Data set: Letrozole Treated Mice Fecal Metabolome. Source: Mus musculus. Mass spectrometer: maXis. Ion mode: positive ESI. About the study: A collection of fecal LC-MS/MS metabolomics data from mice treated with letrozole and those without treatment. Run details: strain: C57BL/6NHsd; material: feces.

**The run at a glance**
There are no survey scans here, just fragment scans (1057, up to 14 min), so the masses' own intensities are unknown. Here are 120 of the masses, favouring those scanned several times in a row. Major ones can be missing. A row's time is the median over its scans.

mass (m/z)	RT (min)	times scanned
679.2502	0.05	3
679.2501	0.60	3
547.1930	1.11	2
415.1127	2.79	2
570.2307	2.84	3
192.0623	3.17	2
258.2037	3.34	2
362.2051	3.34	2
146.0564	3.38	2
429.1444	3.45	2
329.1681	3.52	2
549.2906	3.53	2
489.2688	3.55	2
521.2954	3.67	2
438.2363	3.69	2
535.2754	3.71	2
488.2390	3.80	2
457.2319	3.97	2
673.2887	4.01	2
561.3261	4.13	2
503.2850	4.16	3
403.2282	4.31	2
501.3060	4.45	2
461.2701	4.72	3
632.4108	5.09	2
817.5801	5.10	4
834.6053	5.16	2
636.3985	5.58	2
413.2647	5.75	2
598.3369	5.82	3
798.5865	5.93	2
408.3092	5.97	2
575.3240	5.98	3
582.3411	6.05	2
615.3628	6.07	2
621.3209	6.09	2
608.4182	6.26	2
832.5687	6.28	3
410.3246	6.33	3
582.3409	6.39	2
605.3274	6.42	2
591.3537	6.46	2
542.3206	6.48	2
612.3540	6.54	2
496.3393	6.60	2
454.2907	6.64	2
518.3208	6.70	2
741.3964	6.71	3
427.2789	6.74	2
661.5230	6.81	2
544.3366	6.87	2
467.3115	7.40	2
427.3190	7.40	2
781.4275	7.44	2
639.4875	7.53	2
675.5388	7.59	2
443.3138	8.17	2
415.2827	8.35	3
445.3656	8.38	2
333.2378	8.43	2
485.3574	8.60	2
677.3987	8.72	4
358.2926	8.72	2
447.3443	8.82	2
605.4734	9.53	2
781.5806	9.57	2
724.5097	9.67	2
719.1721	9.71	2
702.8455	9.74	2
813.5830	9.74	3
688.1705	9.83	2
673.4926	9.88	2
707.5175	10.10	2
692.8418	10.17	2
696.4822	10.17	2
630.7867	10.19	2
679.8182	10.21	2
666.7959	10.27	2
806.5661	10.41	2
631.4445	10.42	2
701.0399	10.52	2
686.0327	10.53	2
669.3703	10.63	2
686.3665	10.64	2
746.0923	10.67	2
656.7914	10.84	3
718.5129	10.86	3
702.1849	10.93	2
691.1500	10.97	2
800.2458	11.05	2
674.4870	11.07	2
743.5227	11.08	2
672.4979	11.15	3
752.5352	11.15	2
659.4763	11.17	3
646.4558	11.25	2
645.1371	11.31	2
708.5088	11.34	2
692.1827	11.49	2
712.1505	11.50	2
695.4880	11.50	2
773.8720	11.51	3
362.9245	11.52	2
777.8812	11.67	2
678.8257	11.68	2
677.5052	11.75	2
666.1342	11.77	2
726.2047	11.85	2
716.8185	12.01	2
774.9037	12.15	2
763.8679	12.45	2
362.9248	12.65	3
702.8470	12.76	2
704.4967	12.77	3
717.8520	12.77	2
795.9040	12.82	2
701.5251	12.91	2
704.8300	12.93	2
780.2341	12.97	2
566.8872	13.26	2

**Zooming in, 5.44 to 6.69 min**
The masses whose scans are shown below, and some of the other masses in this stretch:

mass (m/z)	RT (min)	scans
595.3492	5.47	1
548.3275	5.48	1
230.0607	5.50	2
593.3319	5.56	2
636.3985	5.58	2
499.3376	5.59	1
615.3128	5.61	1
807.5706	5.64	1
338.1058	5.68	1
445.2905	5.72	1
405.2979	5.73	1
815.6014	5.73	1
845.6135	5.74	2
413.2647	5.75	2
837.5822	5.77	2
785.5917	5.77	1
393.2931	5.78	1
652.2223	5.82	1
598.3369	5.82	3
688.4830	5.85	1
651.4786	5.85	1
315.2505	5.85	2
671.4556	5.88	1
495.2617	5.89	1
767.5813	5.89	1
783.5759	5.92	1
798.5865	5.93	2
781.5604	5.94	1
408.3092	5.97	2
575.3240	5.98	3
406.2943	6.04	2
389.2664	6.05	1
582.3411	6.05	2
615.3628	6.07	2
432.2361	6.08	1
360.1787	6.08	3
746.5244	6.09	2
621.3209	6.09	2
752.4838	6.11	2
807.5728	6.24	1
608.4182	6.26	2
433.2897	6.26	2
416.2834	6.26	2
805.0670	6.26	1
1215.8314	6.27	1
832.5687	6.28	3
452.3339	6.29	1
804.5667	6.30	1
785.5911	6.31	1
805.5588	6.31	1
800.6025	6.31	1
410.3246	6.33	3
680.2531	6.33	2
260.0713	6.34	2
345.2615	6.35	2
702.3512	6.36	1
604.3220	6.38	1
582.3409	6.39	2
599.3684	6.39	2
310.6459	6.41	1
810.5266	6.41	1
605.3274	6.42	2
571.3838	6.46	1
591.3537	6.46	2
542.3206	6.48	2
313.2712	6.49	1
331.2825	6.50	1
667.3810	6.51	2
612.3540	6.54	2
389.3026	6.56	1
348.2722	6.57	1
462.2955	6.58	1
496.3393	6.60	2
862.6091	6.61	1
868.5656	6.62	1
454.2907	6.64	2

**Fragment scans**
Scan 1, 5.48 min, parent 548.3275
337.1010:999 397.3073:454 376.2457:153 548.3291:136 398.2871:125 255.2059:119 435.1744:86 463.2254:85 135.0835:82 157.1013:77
Formula: undetermined. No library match.

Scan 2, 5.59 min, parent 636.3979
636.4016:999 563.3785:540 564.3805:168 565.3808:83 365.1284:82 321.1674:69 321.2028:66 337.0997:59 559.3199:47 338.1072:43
Formula: undetermined. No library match.

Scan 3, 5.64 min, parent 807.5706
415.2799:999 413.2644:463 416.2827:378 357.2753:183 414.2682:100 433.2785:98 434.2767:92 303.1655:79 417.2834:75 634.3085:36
Composition C48H80NaO8+; not identified further.
Peaks:
  357.2753 C24H37O2+

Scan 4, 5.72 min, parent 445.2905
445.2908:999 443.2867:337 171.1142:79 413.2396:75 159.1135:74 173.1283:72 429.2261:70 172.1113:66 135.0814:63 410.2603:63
Tentative composition C25H42NaO5+. Another ion of the same compound would help confirm this.

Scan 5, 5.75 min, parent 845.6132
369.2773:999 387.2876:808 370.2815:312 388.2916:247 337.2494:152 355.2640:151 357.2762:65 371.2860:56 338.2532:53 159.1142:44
Composition C50H85O10+; not identified further.
Peaks:
  159.1142 C12H15+
  337.2494 C24H33O+
  357.2762 C24H37O2+
  369.2773 C25H37O2+
  387.2876 C25H39O3+

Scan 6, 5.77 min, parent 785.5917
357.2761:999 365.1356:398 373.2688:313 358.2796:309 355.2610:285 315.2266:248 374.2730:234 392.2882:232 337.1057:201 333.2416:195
Composition C48H81O8+; not identified further.
Peaks:
  315.2266 C21H31O2+
  355.2610 C24H35O2+
  357.2761 C24H37O2+
  365.1356 C22H21O5+
  373.2688 C24H37O3+
  392.2882 C24H40O4+•

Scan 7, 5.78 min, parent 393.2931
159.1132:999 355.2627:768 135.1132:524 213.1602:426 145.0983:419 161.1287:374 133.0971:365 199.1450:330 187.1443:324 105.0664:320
Formula: undetermined. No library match.

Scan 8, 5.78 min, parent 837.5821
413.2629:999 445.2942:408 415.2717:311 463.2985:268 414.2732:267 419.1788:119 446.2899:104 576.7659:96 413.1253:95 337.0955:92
Formula: undetermined. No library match.

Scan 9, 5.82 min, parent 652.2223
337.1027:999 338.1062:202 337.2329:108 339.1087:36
Ranked ion formulas (unconfirmed): C30H38NO15+, score 0.43. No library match.

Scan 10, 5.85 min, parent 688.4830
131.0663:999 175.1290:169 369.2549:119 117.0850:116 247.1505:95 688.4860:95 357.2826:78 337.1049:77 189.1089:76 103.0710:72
Tentative composition C33H70NO13+. Some main peaks are unassigned, so the spectrum may be mixed.

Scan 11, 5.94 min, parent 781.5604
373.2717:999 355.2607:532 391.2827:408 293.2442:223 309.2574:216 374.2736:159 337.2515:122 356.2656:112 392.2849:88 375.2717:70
Composition C48H77O8+; not identified further. Class: Steroids and steroid derivatives.
Peaks:
  293.2442 C19H33O2+
  355.2607 C24H35O2+
  373.2717 C24H37O3+
  375.2717 C20H39O6+
  391.2827 C24H39O4+

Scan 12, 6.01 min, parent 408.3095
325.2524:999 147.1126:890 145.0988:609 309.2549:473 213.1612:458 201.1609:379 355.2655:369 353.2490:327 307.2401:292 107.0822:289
Tentative composition C24H42NO4+. Another ion of the same compound would help confirm this. Some main peaks are unassigned, so the spectrum may be mixed.

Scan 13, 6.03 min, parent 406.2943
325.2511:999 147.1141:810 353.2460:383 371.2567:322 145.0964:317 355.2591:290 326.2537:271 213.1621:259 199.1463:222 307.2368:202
Ion C24H40NO4+, likely [M+NH4]+ of C24H36O4; structure open. Class: Steroids and steroid derivatives.
Ranked candidates for C24H36O4 [M+NH4]+:
  3,12-Diketocholanic acid, CC(CCC(=O)O)C1CCC2C3CCC4CC(=O)CCC4(C)C3CC(=O)C12C (0.45)
  3,7-Diketocholanic acid, CC(CCC(=O)O)C1CCC2C3C(=O)CC4CC(=O)CCC4(C)C3CCC12C (0.07)
  something else (0.48)
Peaks:
  147.1141 C11H15+
  199.1463 C15H19+
  213.1621 C16H21+
  307.2368 C23H31+
  325.2511 C23H33O+
  353.2460 C24H33O2+ loss of 2 H2O + NH3

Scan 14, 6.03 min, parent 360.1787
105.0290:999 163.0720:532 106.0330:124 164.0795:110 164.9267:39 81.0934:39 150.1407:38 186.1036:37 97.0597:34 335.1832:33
Tentative composition C20H26NO5+. Another ion of the same compound would help confirm this. Some main peaks are unassigned, so the spectrum may be mixed.

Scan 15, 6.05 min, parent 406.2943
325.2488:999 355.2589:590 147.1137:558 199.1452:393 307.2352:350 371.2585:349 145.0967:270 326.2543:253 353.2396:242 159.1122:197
Tentative composition C24H40NO4+. Another ion of the same compound would help confirm this. Some main peaks are unassigned, so the spectrum may be mixed.

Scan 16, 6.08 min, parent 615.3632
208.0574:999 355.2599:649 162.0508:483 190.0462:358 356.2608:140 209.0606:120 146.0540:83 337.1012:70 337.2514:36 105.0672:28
Tentative composition C34H51N2O8+.
Peaks:
  208.0574 C10H10NO4+
  355.2599 C24H35O2+

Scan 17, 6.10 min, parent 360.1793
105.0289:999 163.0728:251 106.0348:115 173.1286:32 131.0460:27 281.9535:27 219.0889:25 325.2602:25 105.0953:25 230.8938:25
Tentative composition C20H26NO5+. Another ion of the same compound would help confirm this. Some main peaks are unassigned, so the spectrum may be mixed.

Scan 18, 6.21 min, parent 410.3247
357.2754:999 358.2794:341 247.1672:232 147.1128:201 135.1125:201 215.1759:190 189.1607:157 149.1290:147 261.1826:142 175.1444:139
Composition C24H44NO4+; not identified further. A better scan would help confirm this. Some main peaks are unassigned, so the spectrum may be mixed.

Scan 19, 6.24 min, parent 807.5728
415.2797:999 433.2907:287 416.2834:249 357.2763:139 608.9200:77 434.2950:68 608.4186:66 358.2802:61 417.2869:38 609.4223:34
Composition C48H80NaO8+; not identified further.
Peaks:
  357.2763 C24H37O2+
  433.2907 C26H41O5+

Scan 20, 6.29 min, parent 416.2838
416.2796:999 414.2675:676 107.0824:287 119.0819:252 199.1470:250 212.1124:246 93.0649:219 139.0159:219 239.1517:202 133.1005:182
By mass alone: 133.1005 C10H13+. Formula: undetermined. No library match.

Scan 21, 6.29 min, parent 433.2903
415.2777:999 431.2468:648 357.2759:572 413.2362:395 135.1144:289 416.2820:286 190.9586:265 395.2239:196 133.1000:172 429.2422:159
Tentative composition C24H42NaO5+.

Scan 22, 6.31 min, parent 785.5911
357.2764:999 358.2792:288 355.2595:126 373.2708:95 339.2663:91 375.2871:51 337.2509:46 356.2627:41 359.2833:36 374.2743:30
Composition C48H81O8+; not identified further. Class: Steroids and steroid derivatives.
Peaks:
  337.2509 C24H33O+
  339.2663 C24H35O+
  355.2595 C24H35O2+
  357.2764 C24H37O2+
  373.2708 C24H37O3+
  375.2871 C24H39O3+

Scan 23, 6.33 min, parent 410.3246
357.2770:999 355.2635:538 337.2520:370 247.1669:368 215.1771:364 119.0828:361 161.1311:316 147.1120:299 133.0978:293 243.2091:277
Likely Deoxycholic acid, CC(CCC(=O)O)C1CCC2C3CCC4CC(O)CCC4(C)C3CC(O)C12C or a close isomer (C24H40O4, [M+NH4]+). Some main peaks are unassigned, so the spectrum may be mixed.

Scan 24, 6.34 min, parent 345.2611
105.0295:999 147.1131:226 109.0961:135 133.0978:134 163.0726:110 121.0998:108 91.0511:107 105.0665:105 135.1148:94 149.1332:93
By mass alone: 135.1148 C10H15+, 121.0998 C9H13+. Formula: undetermined. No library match.

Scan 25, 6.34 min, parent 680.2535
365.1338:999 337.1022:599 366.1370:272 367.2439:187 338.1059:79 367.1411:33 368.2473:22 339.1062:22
Ranked ion formulas (unconfirmed): C32H42NO15+, score 0.29. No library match.

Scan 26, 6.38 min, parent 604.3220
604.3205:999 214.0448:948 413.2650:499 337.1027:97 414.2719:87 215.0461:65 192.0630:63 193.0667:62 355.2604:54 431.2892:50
Ion C34H47NNaO7+, likely [M+Na]+ of C34H47NO7; structure open. Another ion of the same compound would help confirm this.
Peaks:
  192.0630 C10H10NO3+
  214.0448 C10H9NNaO3+
  355.2604 C24H35O2+
  413.2650 C26H37O4+
  604.3205 precursor

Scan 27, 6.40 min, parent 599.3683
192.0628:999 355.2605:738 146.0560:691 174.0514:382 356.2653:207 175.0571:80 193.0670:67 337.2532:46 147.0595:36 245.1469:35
Comes out with scan 26, and the two masses fit one molecule, C34H47NO7, as [M+Na]+ there and [M+NH4]+ here. The ion is then C34H51N2O7+.
Ranked candidates for C34H47NO7 [M+NH4]+:
  CC(CCC(=O)O)C1CCC2C3C(O)CC4CC(OC(=O)CC5C(=O)Nc6ccccc65)CCC4(C)C3CC(O)C12C (in silico) (0.15)
  something else (0.85)
Peaks:
  192.0628 C10H10NO3+
  337.2532 C17H37O6+
  355.2605 C24H35O2+

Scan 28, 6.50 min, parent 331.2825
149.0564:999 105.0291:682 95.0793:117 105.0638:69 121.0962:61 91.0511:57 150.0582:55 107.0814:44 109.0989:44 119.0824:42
Tentative composition C19H39O4+. This spectrum alone may not be enough to confirm it. Some main peaks are unassigned, so the spectrum may be mixed.

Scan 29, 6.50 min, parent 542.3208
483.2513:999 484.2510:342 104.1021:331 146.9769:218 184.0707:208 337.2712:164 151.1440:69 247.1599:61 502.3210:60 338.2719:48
Composition C26H50NNaO7P+; not identified further.

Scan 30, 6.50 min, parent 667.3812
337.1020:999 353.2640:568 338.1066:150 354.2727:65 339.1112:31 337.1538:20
Ranked ion formulas (unconfirmed): C32H60O12P+, score 0.11. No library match.

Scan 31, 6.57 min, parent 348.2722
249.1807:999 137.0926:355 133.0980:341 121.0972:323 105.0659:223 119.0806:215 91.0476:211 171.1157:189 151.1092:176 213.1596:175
Formula: undetermined. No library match.

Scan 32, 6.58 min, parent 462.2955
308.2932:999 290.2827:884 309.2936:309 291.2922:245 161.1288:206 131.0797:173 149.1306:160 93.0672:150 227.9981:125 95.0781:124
Composition C23H45NO6P+; not identified further.
Peaks:
  149.1306 C11H17+
  290.2827 C20H36N+
  308.2932 C20H38NO+

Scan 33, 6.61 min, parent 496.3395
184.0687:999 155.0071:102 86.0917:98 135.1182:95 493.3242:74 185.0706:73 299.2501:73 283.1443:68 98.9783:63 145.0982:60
Composition C24H51NO7P+; not identified further. Some main peaks are unassigned, so the spectrum may be mixed.

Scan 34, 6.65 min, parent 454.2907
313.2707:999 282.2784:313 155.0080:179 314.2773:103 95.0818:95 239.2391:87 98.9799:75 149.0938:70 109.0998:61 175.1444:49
Lipid: LPE 16:0 (C21H44NO7P, [M+H]+).
Peaks:
  109.0998 C8H13+
  149.0938 C10H13O+
  155.0080 C3H8O5P+
  313.2707 C19H37O3+

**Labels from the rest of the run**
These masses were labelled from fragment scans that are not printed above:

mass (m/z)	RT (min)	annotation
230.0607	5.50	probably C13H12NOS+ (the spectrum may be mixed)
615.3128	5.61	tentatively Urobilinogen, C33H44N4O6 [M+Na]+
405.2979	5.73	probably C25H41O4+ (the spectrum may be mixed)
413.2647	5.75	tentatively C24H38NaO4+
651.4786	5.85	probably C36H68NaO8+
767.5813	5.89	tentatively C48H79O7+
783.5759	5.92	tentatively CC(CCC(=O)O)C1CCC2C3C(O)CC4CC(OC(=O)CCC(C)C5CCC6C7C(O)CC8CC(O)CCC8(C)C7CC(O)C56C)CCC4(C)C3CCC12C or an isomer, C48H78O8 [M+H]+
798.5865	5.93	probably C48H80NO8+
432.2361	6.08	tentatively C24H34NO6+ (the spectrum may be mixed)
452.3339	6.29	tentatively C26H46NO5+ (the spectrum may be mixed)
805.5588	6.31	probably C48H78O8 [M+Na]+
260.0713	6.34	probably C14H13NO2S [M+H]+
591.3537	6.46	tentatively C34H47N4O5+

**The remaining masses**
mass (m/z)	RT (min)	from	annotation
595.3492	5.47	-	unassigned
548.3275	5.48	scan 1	unassigned
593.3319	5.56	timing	probably [M+H]+ of the molecule that gives 615.3128 (tentatively Urobilinogen)
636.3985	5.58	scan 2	unassigned
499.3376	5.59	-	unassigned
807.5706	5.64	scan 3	C48H80NaO8+
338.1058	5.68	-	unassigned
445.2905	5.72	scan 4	tentatively C25H42NaO5+
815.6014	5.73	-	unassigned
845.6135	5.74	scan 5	C50H85O10+
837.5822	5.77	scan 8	unassigned
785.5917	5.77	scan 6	C48H81O8+
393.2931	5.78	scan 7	unassigned
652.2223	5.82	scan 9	unassigned
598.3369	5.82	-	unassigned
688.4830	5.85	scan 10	tentatively C33H70NO13+ (the spectrum may be mixed)
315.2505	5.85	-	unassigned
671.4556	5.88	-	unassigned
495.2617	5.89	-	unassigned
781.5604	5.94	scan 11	C48H77O8+
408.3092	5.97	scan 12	tentatively C24H42NO4+ (the spectrum may be mixed)
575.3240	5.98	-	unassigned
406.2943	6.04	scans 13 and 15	probably C24H36O4 [M+NH4]+
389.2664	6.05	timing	probably [M+H]+ of the molecule that gives 406.2943 (C24H36O4)
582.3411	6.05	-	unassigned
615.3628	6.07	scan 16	tentatively C34H51N2O8+
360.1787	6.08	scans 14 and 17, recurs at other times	tentatively C20H26NO5+ (the spectrum may be mixed) (perhaps background, or a peak's tail)
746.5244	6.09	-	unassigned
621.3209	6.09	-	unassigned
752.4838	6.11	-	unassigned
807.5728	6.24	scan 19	C48H80NaO8+
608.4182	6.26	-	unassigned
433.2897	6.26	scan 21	tentatively C24H42NaO5+
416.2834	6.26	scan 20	unassigned
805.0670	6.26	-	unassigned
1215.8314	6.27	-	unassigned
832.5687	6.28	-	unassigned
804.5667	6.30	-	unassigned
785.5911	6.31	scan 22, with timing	probably [2M+H]+ of the molecule that gives 410.3246 (likely Deoxycholic acid or an isomer)
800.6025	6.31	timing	probably [M+NH4]+ of the molecule that gives 805.5588 (C48H78O8)
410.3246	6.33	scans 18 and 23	likely Deoxycholic acid or an isomer, C24H40O4 [M+NH4]+ (the spectrum may be mixed)
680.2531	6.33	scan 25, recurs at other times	unassigned (perhaps background, or a peak's tail)
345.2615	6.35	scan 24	unassigned
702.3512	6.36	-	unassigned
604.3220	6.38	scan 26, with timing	probably [M+Na]+ of the molecule that gives 599.3684 (C34H47NO7)
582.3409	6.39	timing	probably [M+H]+ of the molecule that gives 599.3684 (C34H47NO7)
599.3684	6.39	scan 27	probably C34H47NO7 [M+NH4]+
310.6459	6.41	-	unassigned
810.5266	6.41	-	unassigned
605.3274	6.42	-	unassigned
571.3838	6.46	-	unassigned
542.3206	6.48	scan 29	probably C26H50NNaO7P+
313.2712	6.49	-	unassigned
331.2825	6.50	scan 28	tentatively C19H39O4+ (the spectrum may be mixed)
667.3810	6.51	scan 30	unassigned
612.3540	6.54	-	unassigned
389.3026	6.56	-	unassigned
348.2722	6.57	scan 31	unassigned
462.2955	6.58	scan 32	C23H45NO6P+
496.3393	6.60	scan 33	probably C24H51NO7P+ (the spectrum may be mixed)
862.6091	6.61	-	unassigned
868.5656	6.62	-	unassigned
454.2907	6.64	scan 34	LPE 16:0, C21H44NO7P [M+H]+

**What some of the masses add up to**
- At 5.61 min, 2 masses probably come from one molecule, tentatively Urobilinogen (C33H44N4O6): 615.3128 [M+Na]+ and 593.3319 [M+H]+.
- At 6.04 min, 2 masses probably come from one molecule, C24H36O4: 406.2943 [M+NH4]+ and 389.2664 [M+H]+.
- At 6.31 min, 2 masses probably come from one molecule, C48H78O8: 805.5588 [M+Na]+ and 800.6025 [M+NH4]+.
- At 6.33 min, 2 masses probably come from one molecule, likely Deoxycholic acid or an isomer (C24H40O4): 410.3246 [M+NH4]+ and 785.5911 [2M+H]+.
- At 6.39 min, 3 masses probably come from one molecule, C34H47NO7: 599.3684 [M+NH4]+, 582.3409 [M+H]+ and 604.3220 [M+Na]+.